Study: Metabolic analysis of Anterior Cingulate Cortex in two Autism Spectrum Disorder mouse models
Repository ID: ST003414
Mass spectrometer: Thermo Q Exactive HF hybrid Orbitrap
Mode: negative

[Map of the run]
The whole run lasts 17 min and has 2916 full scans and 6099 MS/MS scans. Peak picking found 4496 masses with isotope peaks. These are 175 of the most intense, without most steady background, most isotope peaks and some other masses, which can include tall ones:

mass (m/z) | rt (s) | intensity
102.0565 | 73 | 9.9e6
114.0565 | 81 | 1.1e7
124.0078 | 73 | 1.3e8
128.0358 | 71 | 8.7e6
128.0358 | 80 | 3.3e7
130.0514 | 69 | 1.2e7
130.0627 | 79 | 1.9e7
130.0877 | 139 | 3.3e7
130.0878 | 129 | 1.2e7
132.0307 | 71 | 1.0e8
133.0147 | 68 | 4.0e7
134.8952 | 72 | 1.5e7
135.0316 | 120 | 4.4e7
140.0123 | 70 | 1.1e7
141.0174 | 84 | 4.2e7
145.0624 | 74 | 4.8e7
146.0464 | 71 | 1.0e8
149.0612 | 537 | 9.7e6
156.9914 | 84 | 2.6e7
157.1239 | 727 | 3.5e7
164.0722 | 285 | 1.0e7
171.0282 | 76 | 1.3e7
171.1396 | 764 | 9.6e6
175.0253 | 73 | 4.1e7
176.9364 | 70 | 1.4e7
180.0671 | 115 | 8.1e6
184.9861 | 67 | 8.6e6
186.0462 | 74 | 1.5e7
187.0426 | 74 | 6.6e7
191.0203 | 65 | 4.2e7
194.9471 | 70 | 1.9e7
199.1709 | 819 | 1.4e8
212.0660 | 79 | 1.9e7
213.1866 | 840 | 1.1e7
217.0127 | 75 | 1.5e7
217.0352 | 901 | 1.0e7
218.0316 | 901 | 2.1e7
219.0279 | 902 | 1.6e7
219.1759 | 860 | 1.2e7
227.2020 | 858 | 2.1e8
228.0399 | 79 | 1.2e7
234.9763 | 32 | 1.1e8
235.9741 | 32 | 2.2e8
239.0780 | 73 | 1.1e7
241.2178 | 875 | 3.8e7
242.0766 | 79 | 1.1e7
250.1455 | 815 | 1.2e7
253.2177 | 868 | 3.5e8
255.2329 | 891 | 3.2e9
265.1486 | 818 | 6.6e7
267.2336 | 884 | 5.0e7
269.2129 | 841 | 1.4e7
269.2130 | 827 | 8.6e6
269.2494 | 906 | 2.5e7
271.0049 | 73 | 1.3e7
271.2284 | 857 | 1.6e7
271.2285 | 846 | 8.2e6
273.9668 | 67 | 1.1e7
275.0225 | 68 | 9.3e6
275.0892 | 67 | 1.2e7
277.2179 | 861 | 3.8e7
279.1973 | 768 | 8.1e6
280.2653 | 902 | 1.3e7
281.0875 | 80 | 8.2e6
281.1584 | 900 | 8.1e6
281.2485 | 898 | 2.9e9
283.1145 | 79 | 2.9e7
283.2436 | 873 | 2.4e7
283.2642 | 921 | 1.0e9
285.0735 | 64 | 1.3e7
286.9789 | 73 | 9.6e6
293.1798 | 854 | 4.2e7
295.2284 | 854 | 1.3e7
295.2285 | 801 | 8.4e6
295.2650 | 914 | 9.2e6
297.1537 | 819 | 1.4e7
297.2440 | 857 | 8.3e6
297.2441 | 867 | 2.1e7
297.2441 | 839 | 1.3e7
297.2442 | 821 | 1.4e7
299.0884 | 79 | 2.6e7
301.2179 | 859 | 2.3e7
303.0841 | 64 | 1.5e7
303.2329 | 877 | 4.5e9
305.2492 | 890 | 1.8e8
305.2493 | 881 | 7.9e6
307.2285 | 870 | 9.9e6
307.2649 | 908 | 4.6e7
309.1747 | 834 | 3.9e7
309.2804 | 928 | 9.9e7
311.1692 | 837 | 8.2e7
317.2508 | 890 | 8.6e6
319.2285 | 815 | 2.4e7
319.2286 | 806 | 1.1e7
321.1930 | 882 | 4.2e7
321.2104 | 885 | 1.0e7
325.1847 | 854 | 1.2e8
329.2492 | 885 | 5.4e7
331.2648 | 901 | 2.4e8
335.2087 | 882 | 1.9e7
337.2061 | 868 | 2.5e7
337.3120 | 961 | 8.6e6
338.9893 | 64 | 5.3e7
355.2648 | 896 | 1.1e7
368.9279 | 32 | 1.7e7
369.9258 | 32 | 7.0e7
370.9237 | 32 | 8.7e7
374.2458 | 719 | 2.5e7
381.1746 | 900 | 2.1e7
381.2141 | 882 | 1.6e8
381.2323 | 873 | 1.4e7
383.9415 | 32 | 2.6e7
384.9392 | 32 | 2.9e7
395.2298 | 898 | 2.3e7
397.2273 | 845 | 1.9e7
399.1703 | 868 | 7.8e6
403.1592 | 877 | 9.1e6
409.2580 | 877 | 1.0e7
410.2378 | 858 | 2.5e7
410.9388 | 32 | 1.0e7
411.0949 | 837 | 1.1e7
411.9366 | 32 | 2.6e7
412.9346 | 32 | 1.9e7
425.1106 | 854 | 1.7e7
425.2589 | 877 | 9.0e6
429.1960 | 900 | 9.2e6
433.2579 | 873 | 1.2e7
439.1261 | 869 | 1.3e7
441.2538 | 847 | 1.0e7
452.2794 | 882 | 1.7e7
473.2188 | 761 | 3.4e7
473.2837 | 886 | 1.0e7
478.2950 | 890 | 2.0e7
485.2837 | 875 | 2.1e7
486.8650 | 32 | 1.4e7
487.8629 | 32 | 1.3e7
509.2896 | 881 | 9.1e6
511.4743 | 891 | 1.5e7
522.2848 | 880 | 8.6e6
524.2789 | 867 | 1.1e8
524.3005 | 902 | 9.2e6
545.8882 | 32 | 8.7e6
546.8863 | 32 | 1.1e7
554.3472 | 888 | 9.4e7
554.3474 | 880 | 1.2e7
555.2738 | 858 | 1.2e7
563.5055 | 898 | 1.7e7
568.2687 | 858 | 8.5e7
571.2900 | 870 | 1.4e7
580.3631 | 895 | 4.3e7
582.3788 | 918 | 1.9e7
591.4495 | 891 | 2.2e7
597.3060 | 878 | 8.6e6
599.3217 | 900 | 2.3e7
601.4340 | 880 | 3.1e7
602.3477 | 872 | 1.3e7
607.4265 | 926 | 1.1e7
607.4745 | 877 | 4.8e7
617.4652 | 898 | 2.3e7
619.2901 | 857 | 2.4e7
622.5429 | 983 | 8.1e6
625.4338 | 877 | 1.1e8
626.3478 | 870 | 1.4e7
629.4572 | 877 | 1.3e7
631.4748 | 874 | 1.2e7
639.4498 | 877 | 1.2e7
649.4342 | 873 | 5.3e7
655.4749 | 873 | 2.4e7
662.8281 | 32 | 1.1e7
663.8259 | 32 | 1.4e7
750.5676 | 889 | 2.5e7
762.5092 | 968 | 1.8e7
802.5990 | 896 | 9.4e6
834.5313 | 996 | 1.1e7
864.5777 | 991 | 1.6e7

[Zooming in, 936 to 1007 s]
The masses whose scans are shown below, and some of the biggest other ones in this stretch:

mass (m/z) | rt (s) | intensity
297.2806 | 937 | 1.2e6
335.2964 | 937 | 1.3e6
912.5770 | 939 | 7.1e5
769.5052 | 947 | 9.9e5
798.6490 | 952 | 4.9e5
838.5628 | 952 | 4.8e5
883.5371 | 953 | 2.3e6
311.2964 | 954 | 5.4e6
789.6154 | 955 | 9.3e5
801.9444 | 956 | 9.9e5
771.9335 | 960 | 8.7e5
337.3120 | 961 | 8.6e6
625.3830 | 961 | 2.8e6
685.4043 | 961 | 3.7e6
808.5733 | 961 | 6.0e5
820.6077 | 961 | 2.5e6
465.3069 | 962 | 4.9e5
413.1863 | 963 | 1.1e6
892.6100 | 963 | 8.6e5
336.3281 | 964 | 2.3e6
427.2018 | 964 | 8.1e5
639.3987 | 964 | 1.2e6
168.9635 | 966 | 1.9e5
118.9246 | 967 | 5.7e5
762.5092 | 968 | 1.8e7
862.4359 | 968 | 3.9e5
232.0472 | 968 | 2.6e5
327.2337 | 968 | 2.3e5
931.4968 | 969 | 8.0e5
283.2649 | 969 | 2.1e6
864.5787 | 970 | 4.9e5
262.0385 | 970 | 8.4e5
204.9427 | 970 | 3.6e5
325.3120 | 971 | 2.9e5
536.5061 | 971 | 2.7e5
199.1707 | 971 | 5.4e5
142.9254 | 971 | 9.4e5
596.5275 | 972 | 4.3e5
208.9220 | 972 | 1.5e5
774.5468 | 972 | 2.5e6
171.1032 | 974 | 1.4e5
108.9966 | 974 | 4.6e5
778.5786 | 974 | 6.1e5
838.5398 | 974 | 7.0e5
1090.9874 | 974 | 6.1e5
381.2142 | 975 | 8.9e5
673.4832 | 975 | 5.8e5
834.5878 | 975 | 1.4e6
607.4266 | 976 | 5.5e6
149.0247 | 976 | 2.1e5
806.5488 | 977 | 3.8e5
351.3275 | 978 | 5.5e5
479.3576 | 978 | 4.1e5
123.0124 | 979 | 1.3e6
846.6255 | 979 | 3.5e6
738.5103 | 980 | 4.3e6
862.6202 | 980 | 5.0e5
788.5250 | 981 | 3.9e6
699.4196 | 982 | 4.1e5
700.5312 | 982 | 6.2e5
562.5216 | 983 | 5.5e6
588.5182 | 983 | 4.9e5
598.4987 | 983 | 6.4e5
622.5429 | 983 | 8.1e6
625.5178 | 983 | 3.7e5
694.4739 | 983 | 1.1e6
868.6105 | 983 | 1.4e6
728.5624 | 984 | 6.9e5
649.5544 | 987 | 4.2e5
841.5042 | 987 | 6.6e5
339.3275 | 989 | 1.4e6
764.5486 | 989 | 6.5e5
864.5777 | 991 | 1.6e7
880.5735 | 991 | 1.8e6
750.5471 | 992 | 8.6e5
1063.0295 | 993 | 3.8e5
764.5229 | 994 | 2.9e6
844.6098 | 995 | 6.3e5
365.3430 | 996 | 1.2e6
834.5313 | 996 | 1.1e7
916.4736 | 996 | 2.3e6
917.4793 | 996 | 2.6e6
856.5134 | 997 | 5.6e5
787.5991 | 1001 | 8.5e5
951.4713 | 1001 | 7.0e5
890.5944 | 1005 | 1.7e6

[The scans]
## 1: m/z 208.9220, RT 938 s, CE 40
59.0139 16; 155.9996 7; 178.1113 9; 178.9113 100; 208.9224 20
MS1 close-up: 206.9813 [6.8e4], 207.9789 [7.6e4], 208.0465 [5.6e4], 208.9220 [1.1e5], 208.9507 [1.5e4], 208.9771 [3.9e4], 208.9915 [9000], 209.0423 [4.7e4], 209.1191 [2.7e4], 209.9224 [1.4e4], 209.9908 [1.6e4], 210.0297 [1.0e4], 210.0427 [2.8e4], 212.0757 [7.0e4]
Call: Likely inorganic or metal-containing ion. This scan alone may not settle the call. Estimated probability 0.78. The spectrum may be mixed.

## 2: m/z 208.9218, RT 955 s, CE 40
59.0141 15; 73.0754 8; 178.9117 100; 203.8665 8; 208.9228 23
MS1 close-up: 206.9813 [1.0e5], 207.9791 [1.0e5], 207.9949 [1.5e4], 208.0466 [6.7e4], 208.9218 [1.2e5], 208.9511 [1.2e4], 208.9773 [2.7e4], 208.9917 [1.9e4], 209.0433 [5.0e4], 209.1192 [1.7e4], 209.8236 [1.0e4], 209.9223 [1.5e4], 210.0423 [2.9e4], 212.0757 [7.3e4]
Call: Likely inorganic or metal-containing ion. This scan alone may not settle the call. Estimated probability 0.78.

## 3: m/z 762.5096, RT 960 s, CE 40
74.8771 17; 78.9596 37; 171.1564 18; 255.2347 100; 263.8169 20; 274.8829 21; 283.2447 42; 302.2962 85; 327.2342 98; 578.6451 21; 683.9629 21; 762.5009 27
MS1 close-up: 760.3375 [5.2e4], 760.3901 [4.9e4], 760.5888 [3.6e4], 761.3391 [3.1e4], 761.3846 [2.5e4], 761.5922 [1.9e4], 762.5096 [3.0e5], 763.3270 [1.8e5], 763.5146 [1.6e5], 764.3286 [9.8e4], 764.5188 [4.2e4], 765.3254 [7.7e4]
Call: A weak lead: PE 38:6, C43H74NO8P, [M-H]-. Estimated probability 0.51.
Assigned peaks: 78.9596: O3P- | 255.2347: C16H31O2- | 283.2447: C21H31- | 327.2342: C22H31O2-

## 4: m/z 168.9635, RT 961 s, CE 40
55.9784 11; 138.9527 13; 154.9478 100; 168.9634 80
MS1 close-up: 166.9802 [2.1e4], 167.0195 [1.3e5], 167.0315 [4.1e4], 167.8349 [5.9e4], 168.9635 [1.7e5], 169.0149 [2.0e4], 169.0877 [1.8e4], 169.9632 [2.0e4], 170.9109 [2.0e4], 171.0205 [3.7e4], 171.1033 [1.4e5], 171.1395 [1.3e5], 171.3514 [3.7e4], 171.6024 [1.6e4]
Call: Likely inorganic or metal-containing ion. This scan alone may not settle the call. Estimated probability 0.78.

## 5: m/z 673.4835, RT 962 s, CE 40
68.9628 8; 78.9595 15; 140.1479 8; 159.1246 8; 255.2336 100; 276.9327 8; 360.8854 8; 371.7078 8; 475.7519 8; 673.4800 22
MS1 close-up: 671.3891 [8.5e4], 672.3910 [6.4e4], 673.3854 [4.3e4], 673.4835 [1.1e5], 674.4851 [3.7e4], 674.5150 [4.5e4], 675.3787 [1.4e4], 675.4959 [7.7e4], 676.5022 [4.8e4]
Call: A weak lead: PA 34:1, C37H71O8P, [M-H]-. Estimated probability 0.59.
Assigned peaks: 78.9595: O3P- | 255.2336: C16H31O2- | 673.4800: precursor

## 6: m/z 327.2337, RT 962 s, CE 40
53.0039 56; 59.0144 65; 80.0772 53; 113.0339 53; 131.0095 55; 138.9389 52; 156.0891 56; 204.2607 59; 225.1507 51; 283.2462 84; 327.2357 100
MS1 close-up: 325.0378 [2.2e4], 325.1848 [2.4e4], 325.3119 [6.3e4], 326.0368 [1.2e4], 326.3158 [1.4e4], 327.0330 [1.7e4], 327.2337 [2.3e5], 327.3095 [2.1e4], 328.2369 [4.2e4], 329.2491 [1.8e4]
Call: Ion formula probably C22H31O2-. This scan alone may not settle the call. Much of the strong signal is not assigned to this ion.

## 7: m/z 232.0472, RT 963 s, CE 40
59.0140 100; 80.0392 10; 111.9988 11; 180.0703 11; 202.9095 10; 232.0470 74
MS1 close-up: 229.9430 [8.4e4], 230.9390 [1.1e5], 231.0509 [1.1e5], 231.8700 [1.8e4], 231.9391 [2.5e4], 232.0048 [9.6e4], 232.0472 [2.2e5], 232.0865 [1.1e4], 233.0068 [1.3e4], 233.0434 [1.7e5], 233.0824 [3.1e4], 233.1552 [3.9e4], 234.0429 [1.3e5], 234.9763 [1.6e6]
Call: Ion formula probably C8H10NO7-. This scan alone may not settle the call. Estimated probability 0.78.
Assigned peaks: 59.0140: C2H3O2- (C6H7NO5 lost) | 232.0470: precursor
Possible structures for C8H11NO7 [M-H]- (probability): 2,3-diacetyloxy-4-amino-4-oxobutanoic acid, CC(=O)OC(C(N)=O)C(OC(C)=O)C(=O)O 17% | CC(=O)OC1COC2C(O[N+](=O)[O-])COC12 4% | other 79%

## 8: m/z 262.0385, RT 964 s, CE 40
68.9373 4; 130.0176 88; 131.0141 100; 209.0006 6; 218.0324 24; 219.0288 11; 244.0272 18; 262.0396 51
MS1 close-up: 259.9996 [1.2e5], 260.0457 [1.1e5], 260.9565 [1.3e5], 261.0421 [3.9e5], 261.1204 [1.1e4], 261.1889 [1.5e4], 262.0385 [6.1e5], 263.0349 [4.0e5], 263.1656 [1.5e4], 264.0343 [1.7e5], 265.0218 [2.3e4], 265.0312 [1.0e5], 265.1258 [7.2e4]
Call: Likely metal adduct ion. Estimated probability 0.60.

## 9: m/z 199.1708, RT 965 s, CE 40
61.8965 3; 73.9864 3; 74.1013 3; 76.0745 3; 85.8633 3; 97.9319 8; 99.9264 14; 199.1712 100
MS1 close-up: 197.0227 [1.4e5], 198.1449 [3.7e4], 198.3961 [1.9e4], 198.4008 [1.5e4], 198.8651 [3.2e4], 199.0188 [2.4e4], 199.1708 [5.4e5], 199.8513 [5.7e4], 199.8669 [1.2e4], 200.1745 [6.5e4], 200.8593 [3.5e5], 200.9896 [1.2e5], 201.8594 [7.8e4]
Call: Ion formula probably C12H23O2-.

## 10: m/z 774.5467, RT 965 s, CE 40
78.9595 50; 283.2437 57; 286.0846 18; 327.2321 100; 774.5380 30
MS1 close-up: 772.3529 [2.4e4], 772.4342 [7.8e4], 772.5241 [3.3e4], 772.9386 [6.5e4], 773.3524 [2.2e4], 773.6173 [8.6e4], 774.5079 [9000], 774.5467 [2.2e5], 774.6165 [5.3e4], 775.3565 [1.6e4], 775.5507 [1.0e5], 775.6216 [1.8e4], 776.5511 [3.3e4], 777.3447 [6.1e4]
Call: Likely formula C45H78NO7P ([M-H]-, ion C45H77NO7P-). Estimated probability 0.99. Class: Glycerophospholipids.
Assigned peaks: 78.9595: O3P- | 283.2437: C21H31- | 327.2321: C15H36O5P- | 774.5380: precursor

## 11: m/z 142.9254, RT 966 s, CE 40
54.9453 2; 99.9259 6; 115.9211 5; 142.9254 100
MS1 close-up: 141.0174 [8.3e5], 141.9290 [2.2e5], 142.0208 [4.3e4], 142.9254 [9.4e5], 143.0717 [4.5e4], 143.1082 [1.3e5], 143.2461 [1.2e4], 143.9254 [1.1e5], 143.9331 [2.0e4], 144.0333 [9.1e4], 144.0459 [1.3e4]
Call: Ion formula probably C3BrN2-. This scan alone may not settle the call.

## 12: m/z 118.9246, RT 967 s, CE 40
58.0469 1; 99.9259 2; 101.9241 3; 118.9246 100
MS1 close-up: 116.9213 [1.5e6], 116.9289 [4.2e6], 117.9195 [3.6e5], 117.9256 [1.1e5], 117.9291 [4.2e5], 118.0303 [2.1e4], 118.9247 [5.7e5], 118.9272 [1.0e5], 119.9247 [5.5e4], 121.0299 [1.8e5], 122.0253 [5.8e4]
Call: Likely inorganic or metal-containing ion. This scan alone may not settle the call. Estimated probability 0.78.

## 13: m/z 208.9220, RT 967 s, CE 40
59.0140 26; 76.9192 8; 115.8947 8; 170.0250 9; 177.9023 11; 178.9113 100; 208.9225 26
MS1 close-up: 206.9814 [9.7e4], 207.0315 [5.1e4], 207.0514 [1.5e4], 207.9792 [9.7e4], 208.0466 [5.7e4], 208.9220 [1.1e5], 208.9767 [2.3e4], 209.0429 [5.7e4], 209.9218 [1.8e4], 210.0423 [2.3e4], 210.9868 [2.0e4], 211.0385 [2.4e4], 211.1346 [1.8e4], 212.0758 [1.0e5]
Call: Mass differences fit CH2O to 178.9113.

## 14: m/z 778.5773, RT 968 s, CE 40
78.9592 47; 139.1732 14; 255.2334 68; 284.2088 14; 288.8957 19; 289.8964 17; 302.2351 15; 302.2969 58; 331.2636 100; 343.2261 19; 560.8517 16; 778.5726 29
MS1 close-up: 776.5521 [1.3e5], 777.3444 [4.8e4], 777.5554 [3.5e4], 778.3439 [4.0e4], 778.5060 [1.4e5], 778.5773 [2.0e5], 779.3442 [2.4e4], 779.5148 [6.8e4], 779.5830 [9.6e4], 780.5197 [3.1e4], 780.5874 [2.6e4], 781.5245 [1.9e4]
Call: The ion is C45H81NO7P-. This scan alone may not settle the call.

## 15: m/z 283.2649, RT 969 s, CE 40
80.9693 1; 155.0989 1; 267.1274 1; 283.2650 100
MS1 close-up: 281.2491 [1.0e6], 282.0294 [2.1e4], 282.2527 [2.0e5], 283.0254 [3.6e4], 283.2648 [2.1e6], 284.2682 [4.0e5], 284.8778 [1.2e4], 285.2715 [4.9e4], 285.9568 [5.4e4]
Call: The ion is C18H35O2-. Possibly formed in the source.

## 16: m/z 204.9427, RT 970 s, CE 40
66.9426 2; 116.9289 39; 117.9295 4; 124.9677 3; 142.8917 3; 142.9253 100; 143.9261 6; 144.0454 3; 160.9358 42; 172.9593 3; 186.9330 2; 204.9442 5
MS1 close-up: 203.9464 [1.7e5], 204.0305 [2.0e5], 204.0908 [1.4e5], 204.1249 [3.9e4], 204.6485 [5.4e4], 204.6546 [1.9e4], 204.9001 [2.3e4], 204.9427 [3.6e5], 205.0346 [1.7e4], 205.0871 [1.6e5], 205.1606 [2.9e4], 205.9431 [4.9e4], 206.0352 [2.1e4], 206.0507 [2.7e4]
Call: Likely inorganic or metal-containing ion. Estimated probability 0.80.

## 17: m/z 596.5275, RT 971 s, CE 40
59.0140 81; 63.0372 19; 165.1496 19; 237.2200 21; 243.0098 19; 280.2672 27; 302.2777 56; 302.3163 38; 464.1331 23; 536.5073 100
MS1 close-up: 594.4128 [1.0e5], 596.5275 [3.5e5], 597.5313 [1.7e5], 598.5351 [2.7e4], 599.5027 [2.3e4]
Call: The ion is C36H70NO5-. This scan alone may not settle the call.

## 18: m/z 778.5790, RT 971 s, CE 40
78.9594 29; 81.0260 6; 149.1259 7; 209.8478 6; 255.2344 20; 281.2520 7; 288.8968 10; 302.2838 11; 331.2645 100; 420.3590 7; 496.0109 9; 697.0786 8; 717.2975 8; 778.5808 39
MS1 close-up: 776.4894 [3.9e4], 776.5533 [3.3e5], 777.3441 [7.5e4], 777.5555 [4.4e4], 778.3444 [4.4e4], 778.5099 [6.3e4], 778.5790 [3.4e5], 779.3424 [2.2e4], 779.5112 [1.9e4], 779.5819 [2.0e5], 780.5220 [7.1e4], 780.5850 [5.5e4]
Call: Ion formula probably C45H81NO7P-. This scan alone may not settle the call. Estimated probability 0.74.
Assigned peaks: 78.9594: O3P- | 255.2344: C16H31O2- | 331.2645: C22H35O2- | 778.5808: precursor

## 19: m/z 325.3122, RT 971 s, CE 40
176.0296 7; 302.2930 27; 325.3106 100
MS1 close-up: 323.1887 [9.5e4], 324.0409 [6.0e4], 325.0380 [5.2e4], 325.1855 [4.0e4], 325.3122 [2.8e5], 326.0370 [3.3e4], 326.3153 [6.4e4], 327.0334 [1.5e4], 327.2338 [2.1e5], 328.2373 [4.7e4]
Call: Ion formula probably C21H41O2-. This scan alone may not settle the call.

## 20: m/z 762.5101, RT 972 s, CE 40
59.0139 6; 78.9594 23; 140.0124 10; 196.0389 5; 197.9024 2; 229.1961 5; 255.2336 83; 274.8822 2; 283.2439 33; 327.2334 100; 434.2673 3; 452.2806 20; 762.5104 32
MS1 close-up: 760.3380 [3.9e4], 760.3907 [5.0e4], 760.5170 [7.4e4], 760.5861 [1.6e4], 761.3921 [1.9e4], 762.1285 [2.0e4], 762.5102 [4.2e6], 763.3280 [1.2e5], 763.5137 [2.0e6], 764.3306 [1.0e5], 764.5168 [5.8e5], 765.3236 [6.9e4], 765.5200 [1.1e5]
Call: PE 16:0_22:6, C43H74NO8P, [M-H]-; phosphatidylethanolamine by its class-specific fragments.
Assigned peaks: 59.0139: C2H3O2- | 78.9594: O3P- | 140.0124: C2H7NO4P- | 196.0389: C5H11NO5P- | 229.1961: C17H25- | 255.2336: C16H31O2- | 283.2439: C21H31- | 327.2334: C22H31O2- | 762.5104: precursor

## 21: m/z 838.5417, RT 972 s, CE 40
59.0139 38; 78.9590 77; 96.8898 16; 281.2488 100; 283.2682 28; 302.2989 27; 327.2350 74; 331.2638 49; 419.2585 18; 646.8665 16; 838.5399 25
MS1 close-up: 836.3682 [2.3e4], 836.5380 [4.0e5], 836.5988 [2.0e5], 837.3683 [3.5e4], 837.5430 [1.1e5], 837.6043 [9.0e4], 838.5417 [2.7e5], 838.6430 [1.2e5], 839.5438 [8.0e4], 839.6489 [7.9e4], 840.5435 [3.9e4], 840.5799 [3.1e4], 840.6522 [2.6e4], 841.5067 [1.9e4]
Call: [M-H]- of PE 44:10, C49H78NO8P. This scan alone may not settle the call. Estimated probability 0.91.
Assigned peaks: 59.0139: C2H3O2- | 78.9590: O3P- | 281.2488: C18H33O2- | 419.2585: C21H40O6P- | 838.5399: precursor

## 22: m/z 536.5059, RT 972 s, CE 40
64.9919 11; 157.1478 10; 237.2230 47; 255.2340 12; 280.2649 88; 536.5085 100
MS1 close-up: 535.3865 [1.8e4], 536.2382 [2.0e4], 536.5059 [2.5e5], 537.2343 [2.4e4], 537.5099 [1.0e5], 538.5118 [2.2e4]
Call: Comes out with scan 17, which has this ion among its fragments, so it may be a piece formed before the scan. Going by this scan only: The ion is C34H66NO3-. Estimated probability 0.99. Class: Sphingolipids.
Assigned peaks: 237.2230: C16H29O- | 255.2340: C16H31O2- | 280.2649: C18H34NO- | 536.5085: precursor

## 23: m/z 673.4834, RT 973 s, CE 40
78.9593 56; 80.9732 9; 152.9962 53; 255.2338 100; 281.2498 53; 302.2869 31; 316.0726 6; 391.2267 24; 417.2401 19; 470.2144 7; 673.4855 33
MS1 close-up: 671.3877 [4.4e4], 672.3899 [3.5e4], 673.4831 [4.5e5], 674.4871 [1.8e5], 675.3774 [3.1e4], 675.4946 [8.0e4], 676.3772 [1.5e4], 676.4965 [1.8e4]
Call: [M-H]- of PA 16:0_18:1, C37H71O8P (rule-based lipid annotation).
Assigned peaks: 78.9593: O3P- | 152.9962: C3H6O5P- | 255.2338: C16H31O2- | 281.2498: C18H33O2- | 391.2267: C19H36O6P- | 673.4855: precursor

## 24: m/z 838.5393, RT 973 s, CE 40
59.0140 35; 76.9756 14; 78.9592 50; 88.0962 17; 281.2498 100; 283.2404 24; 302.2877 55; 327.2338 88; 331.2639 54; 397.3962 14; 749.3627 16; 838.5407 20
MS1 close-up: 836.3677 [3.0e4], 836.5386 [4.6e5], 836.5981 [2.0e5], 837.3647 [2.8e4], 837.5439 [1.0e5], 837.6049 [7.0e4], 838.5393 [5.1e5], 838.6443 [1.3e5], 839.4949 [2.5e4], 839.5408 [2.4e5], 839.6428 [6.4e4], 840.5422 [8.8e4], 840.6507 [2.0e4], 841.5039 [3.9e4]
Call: Ion formula probably C49H77NO8P-. Estimated probability 0.50.
Assigned peaks: 59.0140: C2H3O2- | 78.9592: O3P- | 281.2498: C18H33O2- | 327.2338: C22H31O2- | 838.5407: precursor

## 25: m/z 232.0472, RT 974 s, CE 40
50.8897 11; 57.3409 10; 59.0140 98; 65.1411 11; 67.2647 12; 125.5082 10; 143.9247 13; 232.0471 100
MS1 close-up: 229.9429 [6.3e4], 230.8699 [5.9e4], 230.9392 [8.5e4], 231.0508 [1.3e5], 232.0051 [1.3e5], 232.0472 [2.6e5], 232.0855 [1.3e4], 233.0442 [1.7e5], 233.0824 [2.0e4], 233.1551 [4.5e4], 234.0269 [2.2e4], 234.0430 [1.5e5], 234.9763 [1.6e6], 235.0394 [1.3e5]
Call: Ion formula probably C8H10NO7-. This scan alone may not settle the call. Estimated probability 0.78.
Assigned peaks: 59.0140: C2H3O2- (C6H7NO5 lost) | 232.0471: precursor
Possible structures for C8H11NO7 [M-H]- (probability): 2,3-diacetyloxy-4-amino-4-oxobutanoic acid, CC(=O)OC(C(N)=O)C(OC(C)=O)C(=O)O 17% | CC(=O)OC1COC2C(O[N+](=O)[O-])COC12 4% | other 79%

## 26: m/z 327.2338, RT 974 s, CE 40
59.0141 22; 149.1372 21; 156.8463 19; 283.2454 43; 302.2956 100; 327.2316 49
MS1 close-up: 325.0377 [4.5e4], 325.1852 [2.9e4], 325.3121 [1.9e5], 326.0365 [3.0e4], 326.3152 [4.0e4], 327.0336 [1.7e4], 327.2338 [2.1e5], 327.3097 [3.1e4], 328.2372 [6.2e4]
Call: Likely formula C22H32O2 ([M-H]-, ion C22H31O2-). Much of the strong signal is not assigned to this ion.

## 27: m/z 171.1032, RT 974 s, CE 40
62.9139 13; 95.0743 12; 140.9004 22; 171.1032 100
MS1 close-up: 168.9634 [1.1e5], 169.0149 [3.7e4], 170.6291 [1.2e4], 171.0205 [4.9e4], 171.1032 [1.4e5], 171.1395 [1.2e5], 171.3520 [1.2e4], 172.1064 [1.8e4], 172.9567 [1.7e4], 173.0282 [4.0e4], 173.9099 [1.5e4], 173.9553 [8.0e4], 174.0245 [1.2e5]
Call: Ion formula probably C9H15O3-. The spectrum may be mixed.

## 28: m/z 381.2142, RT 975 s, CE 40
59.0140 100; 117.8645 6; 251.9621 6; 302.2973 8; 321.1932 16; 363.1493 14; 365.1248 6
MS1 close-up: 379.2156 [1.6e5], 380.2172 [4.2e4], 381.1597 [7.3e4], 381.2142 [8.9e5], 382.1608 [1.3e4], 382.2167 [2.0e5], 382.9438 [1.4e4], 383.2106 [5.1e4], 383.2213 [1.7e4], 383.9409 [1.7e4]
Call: Mass differences fit C2H4O2 to 321.1932. Candidate ion formulas, none certain: C17H33O9-, score 0.61. Assuming C17H33O9-: assigned ions: 321.1932 C15H29O7-, 59.0140 C2H3O2-.

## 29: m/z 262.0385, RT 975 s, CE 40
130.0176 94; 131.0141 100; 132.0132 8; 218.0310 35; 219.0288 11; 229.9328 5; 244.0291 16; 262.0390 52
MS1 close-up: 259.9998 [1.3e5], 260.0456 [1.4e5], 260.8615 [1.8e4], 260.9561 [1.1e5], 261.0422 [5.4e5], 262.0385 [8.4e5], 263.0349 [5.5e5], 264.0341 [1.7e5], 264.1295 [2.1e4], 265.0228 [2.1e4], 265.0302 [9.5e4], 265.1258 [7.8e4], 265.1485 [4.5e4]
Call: Likely metal adduct ion. Estimated probability 0.60.

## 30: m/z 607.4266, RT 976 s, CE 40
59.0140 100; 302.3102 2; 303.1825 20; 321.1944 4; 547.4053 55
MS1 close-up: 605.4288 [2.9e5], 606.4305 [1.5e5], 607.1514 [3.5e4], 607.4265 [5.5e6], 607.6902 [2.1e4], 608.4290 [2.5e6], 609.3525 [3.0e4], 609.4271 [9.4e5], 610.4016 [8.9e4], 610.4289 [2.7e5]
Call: Mass differences fit C2H4O2 to 547.4053.

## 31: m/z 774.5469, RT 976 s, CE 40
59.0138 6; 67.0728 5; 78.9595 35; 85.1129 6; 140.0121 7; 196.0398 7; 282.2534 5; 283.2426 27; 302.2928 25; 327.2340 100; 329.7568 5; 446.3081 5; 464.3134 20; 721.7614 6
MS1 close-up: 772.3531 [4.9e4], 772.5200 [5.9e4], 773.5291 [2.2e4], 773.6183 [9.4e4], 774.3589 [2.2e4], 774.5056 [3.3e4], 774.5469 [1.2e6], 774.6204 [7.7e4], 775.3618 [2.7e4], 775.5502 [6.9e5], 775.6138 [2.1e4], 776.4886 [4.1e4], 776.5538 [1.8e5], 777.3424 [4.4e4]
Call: A weak lead: PE O-40:7, C45H78NO7P, [M-H]-. Estimated probability 0.57.
Assigned peaks: 59.0138: C2H3O2- | 78.9595: O3P- | 140.0121: C2H7NO4P- | 327.2340: C22H31O2-

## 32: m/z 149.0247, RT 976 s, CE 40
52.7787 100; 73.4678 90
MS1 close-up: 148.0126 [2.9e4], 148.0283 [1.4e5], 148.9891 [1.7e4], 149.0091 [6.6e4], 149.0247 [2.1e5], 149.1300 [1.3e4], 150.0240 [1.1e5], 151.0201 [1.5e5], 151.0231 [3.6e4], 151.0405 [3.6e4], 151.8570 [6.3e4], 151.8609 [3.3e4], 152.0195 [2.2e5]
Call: The ion is C8H5O3-. This scan alone may not settle the call.

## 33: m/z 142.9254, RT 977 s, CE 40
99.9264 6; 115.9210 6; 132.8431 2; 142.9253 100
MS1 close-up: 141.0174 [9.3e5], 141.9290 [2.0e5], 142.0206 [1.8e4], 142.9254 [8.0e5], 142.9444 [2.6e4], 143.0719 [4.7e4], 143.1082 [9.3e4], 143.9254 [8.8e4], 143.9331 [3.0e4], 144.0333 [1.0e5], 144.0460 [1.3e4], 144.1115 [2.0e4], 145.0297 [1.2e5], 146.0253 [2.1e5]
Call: Ion formula probably C3BrN2-. This scan alone may not settle the call.

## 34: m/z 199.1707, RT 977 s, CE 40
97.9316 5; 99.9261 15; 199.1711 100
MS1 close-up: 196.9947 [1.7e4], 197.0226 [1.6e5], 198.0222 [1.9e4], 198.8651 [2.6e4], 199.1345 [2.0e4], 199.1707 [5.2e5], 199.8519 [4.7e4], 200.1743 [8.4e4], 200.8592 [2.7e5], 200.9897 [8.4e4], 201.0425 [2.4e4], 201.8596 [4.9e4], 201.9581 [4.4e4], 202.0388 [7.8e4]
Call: The ion is C12H23O2-.

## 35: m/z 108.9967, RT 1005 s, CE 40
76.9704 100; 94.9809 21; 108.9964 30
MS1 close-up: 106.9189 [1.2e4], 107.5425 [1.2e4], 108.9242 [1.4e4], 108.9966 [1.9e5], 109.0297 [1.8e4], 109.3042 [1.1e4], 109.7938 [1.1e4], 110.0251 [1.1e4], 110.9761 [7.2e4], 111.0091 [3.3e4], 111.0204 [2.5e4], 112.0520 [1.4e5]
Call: Likely formula C2H6O3S ([M-H]-, ion C2H5O3S-). This scan alone may not settle the call. Estimated probability 0.81.
Assigned peaks: 76.9704: CHO2S- (CH4O lost) | 94.9809: CH3O3S- (CH2 lost) | 108.9964: precursor
Possible structures for C2H6O3S [M-H]- (probability): C=S(=O)(O)OC 18% | Methyl methanesulfonate, COS(C)(=O)=O 4% | other 78%

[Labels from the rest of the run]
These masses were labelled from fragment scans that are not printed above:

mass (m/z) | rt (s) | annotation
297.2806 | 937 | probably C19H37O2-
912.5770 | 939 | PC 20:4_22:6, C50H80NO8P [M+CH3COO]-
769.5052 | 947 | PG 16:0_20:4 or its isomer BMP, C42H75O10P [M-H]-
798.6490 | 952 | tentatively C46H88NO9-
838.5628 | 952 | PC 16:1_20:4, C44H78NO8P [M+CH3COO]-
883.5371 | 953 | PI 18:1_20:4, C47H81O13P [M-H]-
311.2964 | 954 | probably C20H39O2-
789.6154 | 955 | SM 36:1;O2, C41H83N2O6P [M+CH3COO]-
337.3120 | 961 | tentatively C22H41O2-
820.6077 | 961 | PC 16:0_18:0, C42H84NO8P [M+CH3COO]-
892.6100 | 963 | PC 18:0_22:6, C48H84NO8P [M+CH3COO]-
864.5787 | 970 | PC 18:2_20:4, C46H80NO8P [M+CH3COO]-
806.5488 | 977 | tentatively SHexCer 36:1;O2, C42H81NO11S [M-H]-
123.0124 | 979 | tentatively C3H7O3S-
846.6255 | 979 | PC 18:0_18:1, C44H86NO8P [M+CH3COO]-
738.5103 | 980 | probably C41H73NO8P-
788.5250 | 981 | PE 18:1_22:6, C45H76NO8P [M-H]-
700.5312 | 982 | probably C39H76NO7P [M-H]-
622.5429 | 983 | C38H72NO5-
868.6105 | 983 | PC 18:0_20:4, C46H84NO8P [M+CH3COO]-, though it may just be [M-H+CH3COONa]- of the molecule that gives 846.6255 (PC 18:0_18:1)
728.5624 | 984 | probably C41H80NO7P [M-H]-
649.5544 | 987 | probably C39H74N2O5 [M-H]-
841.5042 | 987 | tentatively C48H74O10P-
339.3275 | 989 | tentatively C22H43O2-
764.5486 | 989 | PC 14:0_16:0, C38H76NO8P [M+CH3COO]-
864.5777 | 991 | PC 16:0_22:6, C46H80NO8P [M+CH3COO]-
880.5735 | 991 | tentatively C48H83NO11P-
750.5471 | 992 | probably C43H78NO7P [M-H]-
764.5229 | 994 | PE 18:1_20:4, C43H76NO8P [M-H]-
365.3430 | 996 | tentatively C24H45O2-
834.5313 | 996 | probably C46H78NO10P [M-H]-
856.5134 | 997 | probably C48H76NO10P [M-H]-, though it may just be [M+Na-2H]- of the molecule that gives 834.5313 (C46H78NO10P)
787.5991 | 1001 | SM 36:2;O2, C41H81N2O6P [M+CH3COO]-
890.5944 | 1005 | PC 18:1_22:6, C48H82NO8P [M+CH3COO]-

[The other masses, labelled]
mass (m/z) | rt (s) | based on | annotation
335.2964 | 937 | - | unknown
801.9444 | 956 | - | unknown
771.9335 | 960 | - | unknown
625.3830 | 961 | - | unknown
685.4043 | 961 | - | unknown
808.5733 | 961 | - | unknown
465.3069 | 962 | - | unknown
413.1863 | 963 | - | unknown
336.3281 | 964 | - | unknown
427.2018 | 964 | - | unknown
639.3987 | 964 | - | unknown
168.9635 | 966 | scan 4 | probably an inorganic or metal-containing ion
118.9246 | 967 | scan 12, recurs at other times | probably an inorganic or metal-containing ion (perhaps background, or a peak's tail)
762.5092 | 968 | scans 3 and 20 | PE 16:0_22:6, C43H74NO8P [M-H]-
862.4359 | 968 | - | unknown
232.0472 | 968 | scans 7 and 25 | tentatively C8H10NO7-
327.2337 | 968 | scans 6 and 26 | probably C22H32O2 [M-H]- (the spectrum may be mixed)
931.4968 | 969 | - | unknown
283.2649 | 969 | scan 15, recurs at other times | probably C18H35O2- (perhaps background, or a peak's tail)
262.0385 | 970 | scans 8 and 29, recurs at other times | probably a metal adduct ion (perhaps background, or a peak's tail)
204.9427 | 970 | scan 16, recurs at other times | probably an inorganic or metal-containing ion (perhaps background, or a peak's tail)
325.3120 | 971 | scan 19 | tentatively C21H41O2-
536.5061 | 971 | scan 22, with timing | C34H66NO3-, probably an in-source fragment of the molecule that gives 596.5275 (C36H70NO5-)
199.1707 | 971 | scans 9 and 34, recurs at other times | tentatively C12H23O2- (perhaps background, or a peak's tail)
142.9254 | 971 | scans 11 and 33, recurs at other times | tentatively C3BrN2- (perhaps background, or a peak's tail)
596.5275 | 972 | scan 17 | probably C36H70NO5-
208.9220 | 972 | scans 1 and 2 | probably an inorganic or metal-containing ion
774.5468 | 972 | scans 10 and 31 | tentatively PE O-40:7, C45H78NO7P [M-H]-
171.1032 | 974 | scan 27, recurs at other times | tentatively C9H15O3- (the spectrum may be mixed) (perhaps background, or a peak's tail)
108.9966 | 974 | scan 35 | probably C2H6O3S [M-H]-
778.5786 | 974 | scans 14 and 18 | probably C45H81NO7P-
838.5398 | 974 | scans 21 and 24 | likely PE 44:10, C49H78NO8P [M-H]-
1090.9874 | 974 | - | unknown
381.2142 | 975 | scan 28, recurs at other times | unknown (perhaps background, or a peak's tail)
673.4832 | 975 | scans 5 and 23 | PA 16:0_18:1, C37H71O8P [M-H]-
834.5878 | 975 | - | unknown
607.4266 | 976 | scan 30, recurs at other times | unknown (perhaps background, or a peak's tail)
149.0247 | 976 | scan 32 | probably C8H5O3-
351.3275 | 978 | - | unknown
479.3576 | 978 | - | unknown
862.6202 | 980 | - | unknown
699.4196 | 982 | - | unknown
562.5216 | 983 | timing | probably [M-H]- of the molecule that gives 622.5429 (C36H69NO3)
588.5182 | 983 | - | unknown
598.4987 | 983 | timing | probably [M+Cl]- of the molecule that gives 622.5429 (C36H69NO3)
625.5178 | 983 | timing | probably [M+NO3]- of the molecule that gives 622.5429 (C36H69NO3)
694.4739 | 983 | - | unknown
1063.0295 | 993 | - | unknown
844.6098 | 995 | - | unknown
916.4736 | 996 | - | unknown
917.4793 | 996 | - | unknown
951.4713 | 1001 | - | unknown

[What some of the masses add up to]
- At 983 s, 4 masses probably come from one molecule, C36H69NO3: 622.5429 [M+CH3COO]-, 562.5216 [M-H]-, 598.4987 [M+Cl]- and 625.5178 [M+NO3]-.